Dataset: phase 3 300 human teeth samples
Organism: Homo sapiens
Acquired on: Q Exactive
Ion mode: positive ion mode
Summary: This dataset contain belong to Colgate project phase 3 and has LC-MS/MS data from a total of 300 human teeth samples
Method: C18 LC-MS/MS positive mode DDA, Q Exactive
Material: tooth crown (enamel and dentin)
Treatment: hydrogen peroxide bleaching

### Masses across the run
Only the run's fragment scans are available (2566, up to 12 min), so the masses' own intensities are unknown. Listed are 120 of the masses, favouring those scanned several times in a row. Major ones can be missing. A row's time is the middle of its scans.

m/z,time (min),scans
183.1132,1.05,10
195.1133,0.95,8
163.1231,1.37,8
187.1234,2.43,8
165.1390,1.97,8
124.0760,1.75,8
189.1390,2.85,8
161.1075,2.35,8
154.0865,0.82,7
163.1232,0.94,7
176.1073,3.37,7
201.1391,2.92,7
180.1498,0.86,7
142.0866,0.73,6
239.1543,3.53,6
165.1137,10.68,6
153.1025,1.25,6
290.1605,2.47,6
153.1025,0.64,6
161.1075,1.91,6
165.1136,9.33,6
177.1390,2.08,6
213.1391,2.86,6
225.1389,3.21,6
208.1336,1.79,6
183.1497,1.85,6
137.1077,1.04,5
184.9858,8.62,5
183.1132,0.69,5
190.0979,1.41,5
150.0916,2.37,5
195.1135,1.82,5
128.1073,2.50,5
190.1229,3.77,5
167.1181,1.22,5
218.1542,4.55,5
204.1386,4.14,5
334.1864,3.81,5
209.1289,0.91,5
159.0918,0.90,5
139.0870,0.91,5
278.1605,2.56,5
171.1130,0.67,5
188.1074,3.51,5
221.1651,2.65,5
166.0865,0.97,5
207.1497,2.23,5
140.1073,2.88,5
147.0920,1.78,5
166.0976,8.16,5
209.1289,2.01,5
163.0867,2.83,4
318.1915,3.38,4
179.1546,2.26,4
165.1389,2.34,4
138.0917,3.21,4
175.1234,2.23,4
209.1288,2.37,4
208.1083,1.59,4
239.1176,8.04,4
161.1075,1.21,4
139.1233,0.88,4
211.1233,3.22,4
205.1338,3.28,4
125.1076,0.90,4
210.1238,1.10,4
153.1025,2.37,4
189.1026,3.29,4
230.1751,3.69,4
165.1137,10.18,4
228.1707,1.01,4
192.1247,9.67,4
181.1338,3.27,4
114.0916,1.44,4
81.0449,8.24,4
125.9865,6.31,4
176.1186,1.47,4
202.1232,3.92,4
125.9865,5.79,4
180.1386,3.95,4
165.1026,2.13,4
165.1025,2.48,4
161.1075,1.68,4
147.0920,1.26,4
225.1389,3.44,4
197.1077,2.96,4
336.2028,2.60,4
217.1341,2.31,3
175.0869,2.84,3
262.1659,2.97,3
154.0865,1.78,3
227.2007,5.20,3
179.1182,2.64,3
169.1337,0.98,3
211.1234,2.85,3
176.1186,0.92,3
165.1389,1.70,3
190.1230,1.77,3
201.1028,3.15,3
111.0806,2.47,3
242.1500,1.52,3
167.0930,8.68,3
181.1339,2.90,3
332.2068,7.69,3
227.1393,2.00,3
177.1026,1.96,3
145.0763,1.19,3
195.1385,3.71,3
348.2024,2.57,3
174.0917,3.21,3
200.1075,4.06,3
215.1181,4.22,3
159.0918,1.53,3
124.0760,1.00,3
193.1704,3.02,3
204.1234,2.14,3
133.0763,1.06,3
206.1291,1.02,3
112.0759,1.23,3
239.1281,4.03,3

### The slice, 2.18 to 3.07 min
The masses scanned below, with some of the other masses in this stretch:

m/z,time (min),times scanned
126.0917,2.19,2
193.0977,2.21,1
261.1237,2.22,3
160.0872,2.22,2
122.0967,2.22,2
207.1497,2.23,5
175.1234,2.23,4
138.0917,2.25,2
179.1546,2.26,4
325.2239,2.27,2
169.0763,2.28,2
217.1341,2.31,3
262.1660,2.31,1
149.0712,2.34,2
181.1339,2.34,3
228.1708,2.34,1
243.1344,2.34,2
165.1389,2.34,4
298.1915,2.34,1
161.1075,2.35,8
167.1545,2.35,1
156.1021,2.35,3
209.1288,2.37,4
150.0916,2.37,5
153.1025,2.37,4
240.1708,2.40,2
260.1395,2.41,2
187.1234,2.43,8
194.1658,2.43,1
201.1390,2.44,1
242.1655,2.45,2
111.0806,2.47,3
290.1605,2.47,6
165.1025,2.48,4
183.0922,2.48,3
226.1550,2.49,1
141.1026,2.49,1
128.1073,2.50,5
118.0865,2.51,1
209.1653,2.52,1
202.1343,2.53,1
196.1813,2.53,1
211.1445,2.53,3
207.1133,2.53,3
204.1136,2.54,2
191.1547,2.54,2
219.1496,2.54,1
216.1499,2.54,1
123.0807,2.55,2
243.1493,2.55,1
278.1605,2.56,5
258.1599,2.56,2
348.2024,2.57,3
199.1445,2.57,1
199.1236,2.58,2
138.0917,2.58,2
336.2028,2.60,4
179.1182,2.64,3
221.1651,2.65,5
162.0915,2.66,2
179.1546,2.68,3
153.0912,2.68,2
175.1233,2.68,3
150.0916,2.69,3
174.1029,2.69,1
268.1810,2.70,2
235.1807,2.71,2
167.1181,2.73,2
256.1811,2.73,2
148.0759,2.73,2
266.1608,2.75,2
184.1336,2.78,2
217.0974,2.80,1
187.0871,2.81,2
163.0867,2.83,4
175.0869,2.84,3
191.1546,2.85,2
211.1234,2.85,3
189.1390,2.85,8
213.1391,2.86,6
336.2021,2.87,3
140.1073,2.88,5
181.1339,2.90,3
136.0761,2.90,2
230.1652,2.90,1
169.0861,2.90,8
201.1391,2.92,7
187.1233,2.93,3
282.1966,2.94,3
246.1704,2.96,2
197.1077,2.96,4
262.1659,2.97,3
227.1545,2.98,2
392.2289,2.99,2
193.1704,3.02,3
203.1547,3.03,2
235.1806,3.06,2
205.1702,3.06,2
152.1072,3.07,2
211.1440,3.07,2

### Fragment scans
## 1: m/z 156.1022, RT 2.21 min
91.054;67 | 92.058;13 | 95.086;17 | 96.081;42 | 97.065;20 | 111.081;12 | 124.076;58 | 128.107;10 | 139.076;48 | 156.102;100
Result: C8H14NO2+; most likely C8H13NO2 as [M+H]+. No structure assigned. Estimated probability 0.81.
Peak formulas, by exact mass:
156.102: C8H14NO2+ precursor
139.076: C8H11O2+ loss of NH3
128.107: C7H14NO+ loss of CO
124.076: C7H10NO+ loss of CH4O
111.081: C7H11O+ loss of CH3NO
97.065: C6H9O+ loss of C2H5NO
96.081: C6H10N+ loss of C2H4O2
95.086: C7H11+ loss of CH3NO2
91.054: C7H7+

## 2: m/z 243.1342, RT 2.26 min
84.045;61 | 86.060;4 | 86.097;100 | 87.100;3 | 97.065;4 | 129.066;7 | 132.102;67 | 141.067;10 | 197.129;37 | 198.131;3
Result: Level 3: related to the [M+H]+ ion of Pyroglutamylvaline, CC(C)C(NC(=O)C1CCC(=O)N1)C(=O)O, with +CH2 (+14.0157 Da). Ion C11H19N2O4+, neutral C11H18N2O4. Most simply one more CH2 (methylated form or homolog), position undetermined. The scaffold is a hypothesis.
Peak formulas, by exact mass:
197.129: C10H17N2O2+ loss of CH2O2
132.102: C6H14NO2+ loss of C5H5NO2
129.066: C5H9N2O2+ loss of C6H10O2
86.097: C5H12N+ loss of C6H7NO4
84.045: C4H6NO+ loss of C7H13NO3

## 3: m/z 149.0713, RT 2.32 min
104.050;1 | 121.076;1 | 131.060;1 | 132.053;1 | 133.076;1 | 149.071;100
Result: C8H9N2O+; most likely C8H8N2O as [M+H]+. No structure assigned. Estimated probability 0.89.
Chance of each structure for C8H8N2O [M+H]+:
5-methyl-5,6-dihydropyrrolo[3,4-b]pyridin-7-one, CC1NC(=O)c2ncccc21: 9%
4,6-dimethyl-2-oxo-1H-pyridine-3-carbonitrile, Cc1cc(C)c(C#N)c(=O)[nH]1: 4%
not listed: 87%
Peak formulas, by exact mass:
149.071: C8H9N2O+ precursor
131.060: C8H7N2+ loss of H2O
121.076: C7H9N2+ loss of CO
104.050: C7H6N+ loss of CH3NO

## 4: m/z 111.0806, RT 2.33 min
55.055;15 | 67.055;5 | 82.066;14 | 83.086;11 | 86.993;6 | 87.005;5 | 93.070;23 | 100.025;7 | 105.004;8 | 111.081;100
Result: Composition C7H11O+; not identified further.

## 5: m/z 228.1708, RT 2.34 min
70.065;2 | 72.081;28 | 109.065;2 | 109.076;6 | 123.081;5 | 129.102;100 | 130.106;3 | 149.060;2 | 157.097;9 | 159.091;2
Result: Ion formula probably C11H22N3O2+. Estimated probability 0.76.
Peak formulas, by exact mass:
157.097: C7H13N2O2+ loss of C4H9N
129.102: C6H13N2O+ loss of C5H9NO
123.081: C8H11O+ loss of C3H11N3O
109.076: C6H9N2+ loss of C5H13NO2
72.081: C4H10N+ loss of C7H12N2O2

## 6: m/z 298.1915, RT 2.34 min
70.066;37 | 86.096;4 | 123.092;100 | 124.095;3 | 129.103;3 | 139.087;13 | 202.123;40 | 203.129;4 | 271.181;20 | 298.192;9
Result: Ion formula probably C18H24N3O+. Estimated probability 0.85.
Peak formulas, by exact mass:
298.192: C18H24N3O+ precursor
271.181: C17H23N2O+ loss of HCN
202.123: C13H16NO+ loss of C5H8N2
139.087: C7H11N2O+ loss of C11H13N
123.092: C7H11N2+ loss of C11H13NO
70.066: C4H8N+

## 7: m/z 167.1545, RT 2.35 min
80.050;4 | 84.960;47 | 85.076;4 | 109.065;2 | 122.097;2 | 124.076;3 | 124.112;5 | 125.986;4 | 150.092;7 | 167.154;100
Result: Ion formula probably C10H19N2+. Another ion of the same compound would help confirm this.

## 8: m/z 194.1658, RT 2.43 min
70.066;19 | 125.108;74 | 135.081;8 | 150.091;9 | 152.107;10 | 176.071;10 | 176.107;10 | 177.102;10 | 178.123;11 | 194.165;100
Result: Fragments with one fitting formula: 125.108 C7H13N2+, 70.066 C4H8N+. Often a marker: 70.066 (proline immonium); isomers are possible. Formula candidates: C11H20N3+ 0.14.

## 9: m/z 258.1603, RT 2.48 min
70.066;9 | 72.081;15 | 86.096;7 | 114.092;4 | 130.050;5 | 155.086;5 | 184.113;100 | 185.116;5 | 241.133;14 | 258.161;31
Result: Ion formula probably C15H20N3O+. Estimated probability 0.55.
Peak formulas, by exact mass:
258.161: C15H20N3O+ precursor
241.133: C15H17N2O+ loss of NH3
184.113: C13H14N+ loss of C2H6N2O
155.086: C12H11+ loss of C3H9N3O
114.092: C6H12NO+ loss of C9H8N2
86.096: C5H12N+ loss of C10H8N2O
72.081: C4H10N+ loss of C11H10N2O
70.066: C4H8N+ loss of C11H12N2O

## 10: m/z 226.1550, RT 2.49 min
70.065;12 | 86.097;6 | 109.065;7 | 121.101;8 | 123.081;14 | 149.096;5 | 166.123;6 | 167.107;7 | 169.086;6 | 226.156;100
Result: Ion formula probably C11H20N3O2+. Estimated probability 0.66.
Peak formulas, by exact mass:
226.156: C11H20N3O2+ precursor
167.107: C10H15O2+ loss of CH5N3
166.123: C10H16NO+ loss of CH4N2O
149.096: C10H13O+ loss of CH7N3O
123.081: C8H11O+ loss of C3H9N3O
121.101: C9H13+ loss of C2H7N3O2
109.065: C7H9O+ loss of C4H11N3O
86.097: C5H12N+ loss of C6H8N2O2
70.065: C4H8N+ loss of C7H12N2O2

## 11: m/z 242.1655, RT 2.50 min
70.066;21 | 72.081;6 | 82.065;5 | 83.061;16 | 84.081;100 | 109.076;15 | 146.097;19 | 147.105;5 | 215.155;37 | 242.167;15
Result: Ion formula probably C15H20N3+. Estimated probability 0.55.
Peak formulas, by exact mass:
242.167: C15H20N3+ precursor
215.155: C14H19N2+ loss of HCN
146.097: C10H12N+ loss of C5H8N2
109.076: C6H9N2+ loss of C9H11N
84.081: C5H10N+ loss of C10H10N2
83.061: C4H7N2+ loss of C11H13N
82.065: C5H8N+ loss of C10H12N2
72.081: C4H10N+ loss of C11H10N2
70.066: C4H8N+ loss of C11H12N2

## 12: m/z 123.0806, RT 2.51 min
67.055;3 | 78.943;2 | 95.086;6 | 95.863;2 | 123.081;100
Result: Composition C8H11O+; not identified further. Estimated probability 0.99.
Peak formulas, by exact mass:
123.081: C8H11O+ precursor
95.086: C7H11+ loss of CO
67.055: C5H7+ loss of C3H4O

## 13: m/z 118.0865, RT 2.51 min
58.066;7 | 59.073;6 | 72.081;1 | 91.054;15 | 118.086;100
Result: Composition C5H12NO2+; not identified further.

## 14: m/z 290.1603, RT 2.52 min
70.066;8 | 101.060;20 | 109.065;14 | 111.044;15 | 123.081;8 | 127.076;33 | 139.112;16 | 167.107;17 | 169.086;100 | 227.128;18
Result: Composition C13H24NO6+; not identified further. Estimated probability 0.99.
Peak formulas, by exact mass:
227.128: C12H19O4+ loss of CH5NO2
169.086: C9H13O3+ loss of C4H11NO3
167.107: C10H15O2+ loss of C3H9NO4
139.112: C9H15O+ loss of C4H9NO5
127.076: C7H11O2+ loss of C6H13NO4
123.081: C8H11O+ loss of C5H13NO5
111.044: C6H7O2+ loss of C7H17NO4
109.065: C7H9O+ loss of C6H15NO5
101.060: C5H9O2+ loss of C8H15NO4

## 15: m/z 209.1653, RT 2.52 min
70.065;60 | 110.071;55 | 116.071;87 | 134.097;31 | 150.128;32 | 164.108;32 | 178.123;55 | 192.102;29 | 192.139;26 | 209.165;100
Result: Ion formula probably C12H21N2O+. Another ion of the same compound would help confirm this. Estimated probability 0.58.
Peak formulas, by exact mass:
209.165: C12H21N2O+ precursor
192.139: C12H18NO+ loss of NH3
178.123: C11H16NO+ loss of CH5N
164.108: C10H14NO+ loss of C2H7N
150.128: C10H16N+ loss of C2H5NO
134.097: C9H12N+ loss of C3H9NO
70.065: C4H8N+ loss of C8H13NO

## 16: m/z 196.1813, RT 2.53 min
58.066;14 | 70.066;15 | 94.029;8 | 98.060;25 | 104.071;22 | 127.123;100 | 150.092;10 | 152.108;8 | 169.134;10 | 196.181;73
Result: Ion formula probably C11H22N3+. This spectrum alone may not be enough to confirm it. Estimated probability 0.65.
Peak formulas, by exact mass:
196.181: C11H22N3+ precursor
127.123: C7H15N2+ loss of C4H7N
70.066: C4H8N+ loss of C7H14N2
58.066: C3H8N+ loss of C8H14N2

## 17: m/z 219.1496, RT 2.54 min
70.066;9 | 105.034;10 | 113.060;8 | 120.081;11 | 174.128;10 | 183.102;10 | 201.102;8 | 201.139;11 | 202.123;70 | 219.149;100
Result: C13H19N2O+; most likely C13H18N2O as [M+H]+. No structure assigned. Estimated probability 0.85.
Peak formulas, by exact mass:
219.149: C13H19N2O+ precursor
202.123: C13H16NO+ loss of NH3
201.139: C13H17N2+ loss of H2O
174.128: C12H16N+ loss of CH3NO
120.081: C8H10N+ loss of C5H9NO
105.034: C7H5O+ loss of C6H14N2
70.066: C4H8N+ loss of C9H11NO

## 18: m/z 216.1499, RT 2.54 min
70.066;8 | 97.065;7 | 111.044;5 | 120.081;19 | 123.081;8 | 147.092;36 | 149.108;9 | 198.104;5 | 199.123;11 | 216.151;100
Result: C13H18N3+; most likely C13H17N3 as [M+H]+. No structure assigned. Estimated probability 0.75.
Peak formulas, by exact mass:
216.151: C13H18N3+ precursor
199.123: C13H15N2+ loss of NH3
149.108: C9H13N2+ loss of C4H5N
147.092: C9H11N2+ loss of C4H7N
120.081: C8H10N+ loss of C5H8N2
70.066: C4H8N+ loss of C9H10N2

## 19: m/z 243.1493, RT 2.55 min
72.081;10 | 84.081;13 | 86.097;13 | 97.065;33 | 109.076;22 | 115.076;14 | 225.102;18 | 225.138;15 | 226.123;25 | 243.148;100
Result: Composition C15H19N2O+; not identified further. Estimated probability 0.99.
Peak formulas, by exact mass:
243.148: C15H19N2O+ precursor
226.123: C15H16NO+ loss of NH3
225.138: C15H17N2+ loss of H2O
109.076: C6H9N2+ loss of C9H10O
97.065: C6H9O+ loss of C9H10N2
86.097: C5H12N+ loss of C10H7NO
84.081: C5H10N+ loss of C10H9NO
72.081: C4H10N+ loss of C11H9NO

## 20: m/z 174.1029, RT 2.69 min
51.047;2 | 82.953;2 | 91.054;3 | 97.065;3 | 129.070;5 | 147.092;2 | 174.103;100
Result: C10H12N3+; most likely C10H11N3 as [M+H]+. No structure assigned.

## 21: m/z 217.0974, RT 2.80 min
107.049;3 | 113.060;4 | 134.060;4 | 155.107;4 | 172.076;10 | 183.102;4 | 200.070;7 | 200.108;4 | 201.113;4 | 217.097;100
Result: C12H13N2O2+; most likely C12H12N2O2 as [M+H]+. No structure assigned. Estimated probability 0.90.
Peak formulas, by exact mass:
217.097: C12H13N2O2+ precursor
200.070: C12H10NO2+ loss of NH3
172.076: C11H10NO+ loss of CH3NO
134.060: C8H8NO+ loss of C4H5NO
113.060: C6H9O2+ loss of C6H4N2
107.049: C7H7O+ loss of C5H6N2O

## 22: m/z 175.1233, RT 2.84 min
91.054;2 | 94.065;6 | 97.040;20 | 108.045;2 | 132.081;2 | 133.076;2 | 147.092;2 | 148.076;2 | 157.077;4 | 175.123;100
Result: Composition C11H15N2+; not identified further. A better scan would help confirm this.

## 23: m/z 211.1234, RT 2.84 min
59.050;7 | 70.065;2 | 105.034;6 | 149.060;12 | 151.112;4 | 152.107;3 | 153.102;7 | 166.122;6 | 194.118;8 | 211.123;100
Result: Ion formula probably C14H15N2+. Another ion of the same compound would help confirm this.

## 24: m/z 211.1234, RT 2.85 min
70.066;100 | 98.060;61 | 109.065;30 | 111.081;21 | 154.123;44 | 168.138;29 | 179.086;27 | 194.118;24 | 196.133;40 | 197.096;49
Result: Ion formula probably C14H15N2+. This spectrum alone may not be enough to confirm it. Some main peaks are unassigned, so the spectrum may be mixed.

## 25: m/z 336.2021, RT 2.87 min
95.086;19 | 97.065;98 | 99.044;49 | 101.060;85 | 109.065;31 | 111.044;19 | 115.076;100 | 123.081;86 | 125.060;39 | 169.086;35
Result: C15H30NO7+; most likely C15H26O7 as [M+NH4]+. No structure assigned. Estimated probability 0.89.
Peak formulas, by exact mass:
169.086: C9H13O3+
125.060: C7H9O2+
123.081: C8H11O+
115.076: C6H11O2+
111.044: C6H7O2+
109.065: C7H9O+
101.060: C5H9O2+
99.044: C5H7O2+
97.065: C6H9O+
95.086: C7H11+

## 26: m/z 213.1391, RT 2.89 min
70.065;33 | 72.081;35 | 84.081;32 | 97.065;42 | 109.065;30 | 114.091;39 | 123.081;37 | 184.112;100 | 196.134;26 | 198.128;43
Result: Composition C14H17N2+; not identified further. A better scan would help confirm this.

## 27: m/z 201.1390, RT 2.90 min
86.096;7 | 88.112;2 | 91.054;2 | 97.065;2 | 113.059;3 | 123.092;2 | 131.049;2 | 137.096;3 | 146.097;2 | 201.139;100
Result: Ion formula probably C13H17N2+. A better scan would help confirm this. Estimated probability 0.89.
Peak formulas, by exact mass:
201.139: C13H17N2+ precursor
146.097: C10H12N+ loss of C3H5N
123.092: C7H11N2+ loss of C6H6
91.054: C7H7+ loss of C6H10N2
86.096: C5H12N+ loss of C8H5N

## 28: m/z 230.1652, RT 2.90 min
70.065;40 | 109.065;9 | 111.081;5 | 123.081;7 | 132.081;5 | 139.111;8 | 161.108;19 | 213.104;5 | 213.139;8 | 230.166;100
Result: C14H20N3+; most likely C14H19N3 as [M+H]+. No structure assigned. Estimated probability 0.79.
Peak formulas, by exact mass:
230.166: C14H20N3+ precursor
213.139: C14H17N2+ loss of NH3
161.108: C10H13N2+ loss of C4H7N
132.081: C9H10N+ loss of C5H10N2
70.065: C4H8N+ loss of C10H12N2

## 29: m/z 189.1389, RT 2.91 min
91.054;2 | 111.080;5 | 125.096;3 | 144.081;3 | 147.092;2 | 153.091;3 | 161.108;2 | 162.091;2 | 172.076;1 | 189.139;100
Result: Ion formula probably C12H17N2+. A better scan would help confirm this.

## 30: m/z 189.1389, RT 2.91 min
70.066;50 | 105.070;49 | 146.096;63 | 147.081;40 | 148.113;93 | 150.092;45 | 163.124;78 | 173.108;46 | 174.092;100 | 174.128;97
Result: Ion formula probably C12H17N2+. Estimated probability 0.83.
Peak formulas, by exact mass:
173.108: C11H13N2+ loss of CH4
163.124: C10H15N2+ loss of C2H2
148.113: C10H14N+ loss of C2H3N
146.096: C10H12N+ loss of C2H5N
105.070: C8H9+ loss of C4H8N2
70.066: C4H8N+ loss of C8H9N

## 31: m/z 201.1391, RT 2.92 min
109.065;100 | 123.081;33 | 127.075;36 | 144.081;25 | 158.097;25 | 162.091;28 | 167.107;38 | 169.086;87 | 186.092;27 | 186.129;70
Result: Ion formula probably C13H17N2+. A better scan would help confirm this. Some main peaks are unassigned, so the spectrum may be mixed.

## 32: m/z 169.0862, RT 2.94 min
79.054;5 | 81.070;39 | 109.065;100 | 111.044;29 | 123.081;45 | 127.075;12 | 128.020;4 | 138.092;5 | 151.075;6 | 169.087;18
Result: Composition C9H13O3+; not identified further. Estimated probability 1.00.
Peak formulas, by exact mass:
169.087: C9H13O3+ precursor
151.075: C9H11O2+ loss of H2O
127.075: C7H11O2+ loss of C2H2O
123.081: C8H11O+ loss of CH2O2
111.044: C6H7O2+ loss of C3H6O
109.065: C7H9O+ loss of C2H4O2
81.070: C6H9+ loss of C3H4O3
79.054: C6H7+ loss of C3H6O3

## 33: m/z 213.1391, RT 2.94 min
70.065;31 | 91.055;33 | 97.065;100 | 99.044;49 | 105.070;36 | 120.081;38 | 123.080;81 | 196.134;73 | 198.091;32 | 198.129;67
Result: Appears at about the same time as scan 28, and the two masses fit one molecule, C14H19N3, as [M+H]+ there and [M+H-NH3]+ here. That would make the ion C14H17N2+.

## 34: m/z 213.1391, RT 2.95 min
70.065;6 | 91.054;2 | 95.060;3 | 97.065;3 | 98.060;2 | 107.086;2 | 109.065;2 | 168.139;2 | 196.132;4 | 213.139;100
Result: Elutes with scan 28, and together they fit one molecule, C14H19N3, as [M+H]+ there and [M+H-NH3]+ here. The ion is then C14H17N2+.

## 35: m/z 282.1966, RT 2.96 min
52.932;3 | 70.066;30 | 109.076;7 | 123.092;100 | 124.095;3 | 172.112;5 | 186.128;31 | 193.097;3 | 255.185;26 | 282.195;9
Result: Composition C18H24N3+; not identified further. Estimated probability 0.96.
Peak formulas, by exact mass:
282.195: C18H24N3+ precursor
255.185: C17H23N2+ loss of HCN
186.128: C13H16N+ loss of C5H8N2
172.112: C12H14N+ loss of C6H10N2
123.092: C7H11N2+ loss of C11H13N
109.076: C6H9N2+ loss of C12H15N
70.066: C4H8N+

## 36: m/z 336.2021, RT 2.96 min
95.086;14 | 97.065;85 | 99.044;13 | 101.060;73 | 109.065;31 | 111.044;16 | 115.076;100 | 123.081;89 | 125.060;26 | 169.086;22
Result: C15H30NO7+; most likely C15H26O7 as [M+NH4]+. No structure assigned. Estimated probability 0.88.
Peak formulas, by exact mass:
169.086: C9H13O3+
125.060: C7H9O2+
123.081: C8H11O+
115.076: C6H11O2+
111.044: C6H7O2+
109.065: C7H9O+
101.060: C5H9O2+
99.044: C5H7O2+
97.065: C6H9O+
95.086: C7H11+

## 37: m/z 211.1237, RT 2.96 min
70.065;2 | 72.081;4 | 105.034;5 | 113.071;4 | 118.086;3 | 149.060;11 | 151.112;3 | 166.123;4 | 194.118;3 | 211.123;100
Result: Fragments with one fitting formula: 118.086 C5H12NO2+, 72.081 C4H10N+.

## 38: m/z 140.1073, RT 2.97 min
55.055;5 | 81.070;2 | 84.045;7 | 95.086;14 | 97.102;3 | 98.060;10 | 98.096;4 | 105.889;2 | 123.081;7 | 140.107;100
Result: Composition C8H14NO+; not identified further. Estimated probability 0.98.
Peak formulas, by exact mass:
140.107: C8H14NO+ precursor
123.081: C8H11O+ loss of NH3
98.096: C6H12N+ loss of C2H2O
98.060: C5H8NO+ loss of C3H6
97.102: C7H13+ loss of HNCO
95.086: C7H11+ loss of CH3NO
84.045: C4H6NO+ loss of C4H8
81.070: C6H9+ loss of C2H5NO
55.055: C4H7+ loss of C4H7NO

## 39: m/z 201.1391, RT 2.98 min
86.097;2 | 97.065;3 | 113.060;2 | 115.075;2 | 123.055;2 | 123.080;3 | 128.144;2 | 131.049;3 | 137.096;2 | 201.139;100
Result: No confident match or formula.

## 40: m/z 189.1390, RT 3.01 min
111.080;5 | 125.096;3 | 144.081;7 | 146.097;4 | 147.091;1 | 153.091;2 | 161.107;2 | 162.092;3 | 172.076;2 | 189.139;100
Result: Ion formula probably C12H17N2+. A better scan would help confirm this. Estimated probability 0.88.
Peak formulas, by exact mass:
189.139: C12H17N2+ precursor
161.107: C10H13N2+ loss of C2H4
147.091: C9H11N2+ loss of C3H6
146.097: C10H12N+ loss of C2H5N
144.081: C10H10N+ loss of C2H7N

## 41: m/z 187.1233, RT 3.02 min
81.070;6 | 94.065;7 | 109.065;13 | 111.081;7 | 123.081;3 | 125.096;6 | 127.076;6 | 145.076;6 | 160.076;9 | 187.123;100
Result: Ion formula probably C12H15N2+. Another ion of the same compound would help confirm this.

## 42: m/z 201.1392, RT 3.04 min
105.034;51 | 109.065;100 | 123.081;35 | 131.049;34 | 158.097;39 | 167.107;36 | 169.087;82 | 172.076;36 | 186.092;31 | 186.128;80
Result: Ion formula probably C13H17N2+. A better scan would help confirm this. Some main peaks are unassigned, so the spectrum may be mixed.

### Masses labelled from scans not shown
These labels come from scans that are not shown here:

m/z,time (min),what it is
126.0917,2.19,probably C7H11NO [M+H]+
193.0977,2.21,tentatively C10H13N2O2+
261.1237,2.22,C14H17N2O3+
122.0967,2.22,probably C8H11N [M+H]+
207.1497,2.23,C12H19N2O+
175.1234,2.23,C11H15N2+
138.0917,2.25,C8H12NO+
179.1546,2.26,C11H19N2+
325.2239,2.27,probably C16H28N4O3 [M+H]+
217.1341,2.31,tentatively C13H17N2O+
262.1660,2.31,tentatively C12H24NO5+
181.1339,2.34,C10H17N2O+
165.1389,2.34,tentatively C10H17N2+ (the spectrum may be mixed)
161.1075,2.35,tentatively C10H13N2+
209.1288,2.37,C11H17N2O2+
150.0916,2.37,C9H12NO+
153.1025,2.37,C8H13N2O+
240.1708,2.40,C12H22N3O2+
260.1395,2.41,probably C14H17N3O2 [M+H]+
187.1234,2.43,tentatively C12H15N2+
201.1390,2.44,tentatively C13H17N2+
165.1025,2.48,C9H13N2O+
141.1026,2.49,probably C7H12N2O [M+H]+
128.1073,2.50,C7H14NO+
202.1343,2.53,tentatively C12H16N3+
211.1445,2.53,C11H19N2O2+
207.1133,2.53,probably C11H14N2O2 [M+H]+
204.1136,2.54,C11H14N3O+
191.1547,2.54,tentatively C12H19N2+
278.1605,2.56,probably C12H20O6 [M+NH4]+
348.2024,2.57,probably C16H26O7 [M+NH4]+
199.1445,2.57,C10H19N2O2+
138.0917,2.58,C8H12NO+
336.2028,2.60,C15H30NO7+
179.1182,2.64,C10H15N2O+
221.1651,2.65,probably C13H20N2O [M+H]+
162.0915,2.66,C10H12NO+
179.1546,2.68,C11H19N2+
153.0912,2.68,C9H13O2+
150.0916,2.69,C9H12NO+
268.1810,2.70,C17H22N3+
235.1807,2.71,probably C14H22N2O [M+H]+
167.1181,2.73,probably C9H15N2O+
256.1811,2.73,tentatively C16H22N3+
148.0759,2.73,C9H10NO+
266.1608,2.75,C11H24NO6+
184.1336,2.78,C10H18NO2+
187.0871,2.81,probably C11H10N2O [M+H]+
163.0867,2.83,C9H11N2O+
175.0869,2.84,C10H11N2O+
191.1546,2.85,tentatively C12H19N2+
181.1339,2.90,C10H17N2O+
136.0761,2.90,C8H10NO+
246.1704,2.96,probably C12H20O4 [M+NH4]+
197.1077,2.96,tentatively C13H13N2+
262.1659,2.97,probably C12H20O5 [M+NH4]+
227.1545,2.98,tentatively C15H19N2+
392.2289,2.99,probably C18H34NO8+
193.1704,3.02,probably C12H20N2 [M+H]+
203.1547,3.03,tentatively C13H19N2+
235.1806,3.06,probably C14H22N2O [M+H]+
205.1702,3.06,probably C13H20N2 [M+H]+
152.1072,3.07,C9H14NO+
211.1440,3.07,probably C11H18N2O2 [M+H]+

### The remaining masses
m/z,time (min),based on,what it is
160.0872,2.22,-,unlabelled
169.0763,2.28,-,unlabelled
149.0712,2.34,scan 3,probably C8H8N2O [M+H]+
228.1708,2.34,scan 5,tentatively C11H22N3O2+
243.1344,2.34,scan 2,probably C11H18N2O4 [M+H]+
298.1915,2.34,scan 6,tentatively C18H24N3O+
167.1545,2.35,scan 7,tentatively C10H19N2+
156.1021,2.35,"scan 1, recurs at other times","probably C8H13NO2 [M+H]+ (perhaps background, or a peak's tail)"
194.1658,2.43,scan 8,unlabelled
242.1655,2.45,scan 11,tentatively C15H20N3+
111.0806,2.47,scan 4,probably C7H11O+
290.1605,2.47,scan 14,C13H24NO6+
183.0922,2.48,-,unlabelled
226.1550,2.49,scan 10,tentatively C11H20N3O2+
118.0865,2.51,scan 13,probably C5H12NO2+
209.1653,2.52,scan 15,tentatively C12H21N2O+
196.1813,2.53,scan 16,tentatively C11H22N3+
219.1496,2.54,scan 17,probably C13H18N2O [M+H]+
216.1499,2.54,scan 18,probably C13H17N3 [M+H]+
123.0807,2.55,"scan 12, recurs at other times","C8H11O+ (perhaps background, or a peak's tail)"
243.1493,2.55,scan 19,C15H19N2O+
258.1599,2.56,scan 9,tentatively C15H20N3O+
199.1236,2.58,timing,probably [M+H-NH3]+ of the molecule that gives 216.1499 (C13H17N3)
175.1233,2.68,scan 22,probably C11H15N2+
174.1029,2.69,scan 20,probably C10H11N3 [M+H]+
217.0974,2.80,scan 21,probably C12H12N2O2 [M+H]+
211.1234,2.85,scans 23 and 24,tentatively C14H15N2+
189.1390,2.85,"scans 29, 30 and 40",tentatively C12H17N2+
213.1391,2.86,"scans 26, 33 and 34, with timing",probably [M+H-NH3]+ of the molecule that gives 230.1652 (C14H19N3)
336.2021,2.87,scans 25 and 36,probably C15H26O7 [M+NH4]+
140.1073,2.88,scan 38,C8H14NO+
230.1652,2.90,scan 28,probably C14H19N3 [M+H]+
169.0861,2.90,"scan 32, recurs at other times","C9H13O3+ (perhaps background, or a peak's tail)"
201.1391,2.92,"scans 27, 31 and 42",tentatively C13H17N2+
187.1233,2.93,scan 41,tentatively C12H15N2+
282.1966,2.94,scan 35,C18H24N3+

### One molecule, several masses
- At 2.54 min, 2 masses probably come from one molecule, C13H17N3: 216.1499 [M+H]+ and 199.1236 [M+H-NH3]+.
- At 2.90 min, 2 masses probably come from one molecule, C14H19N3: 230.1652 [M+H]+ and 213.1391 [M+H-NH3]+.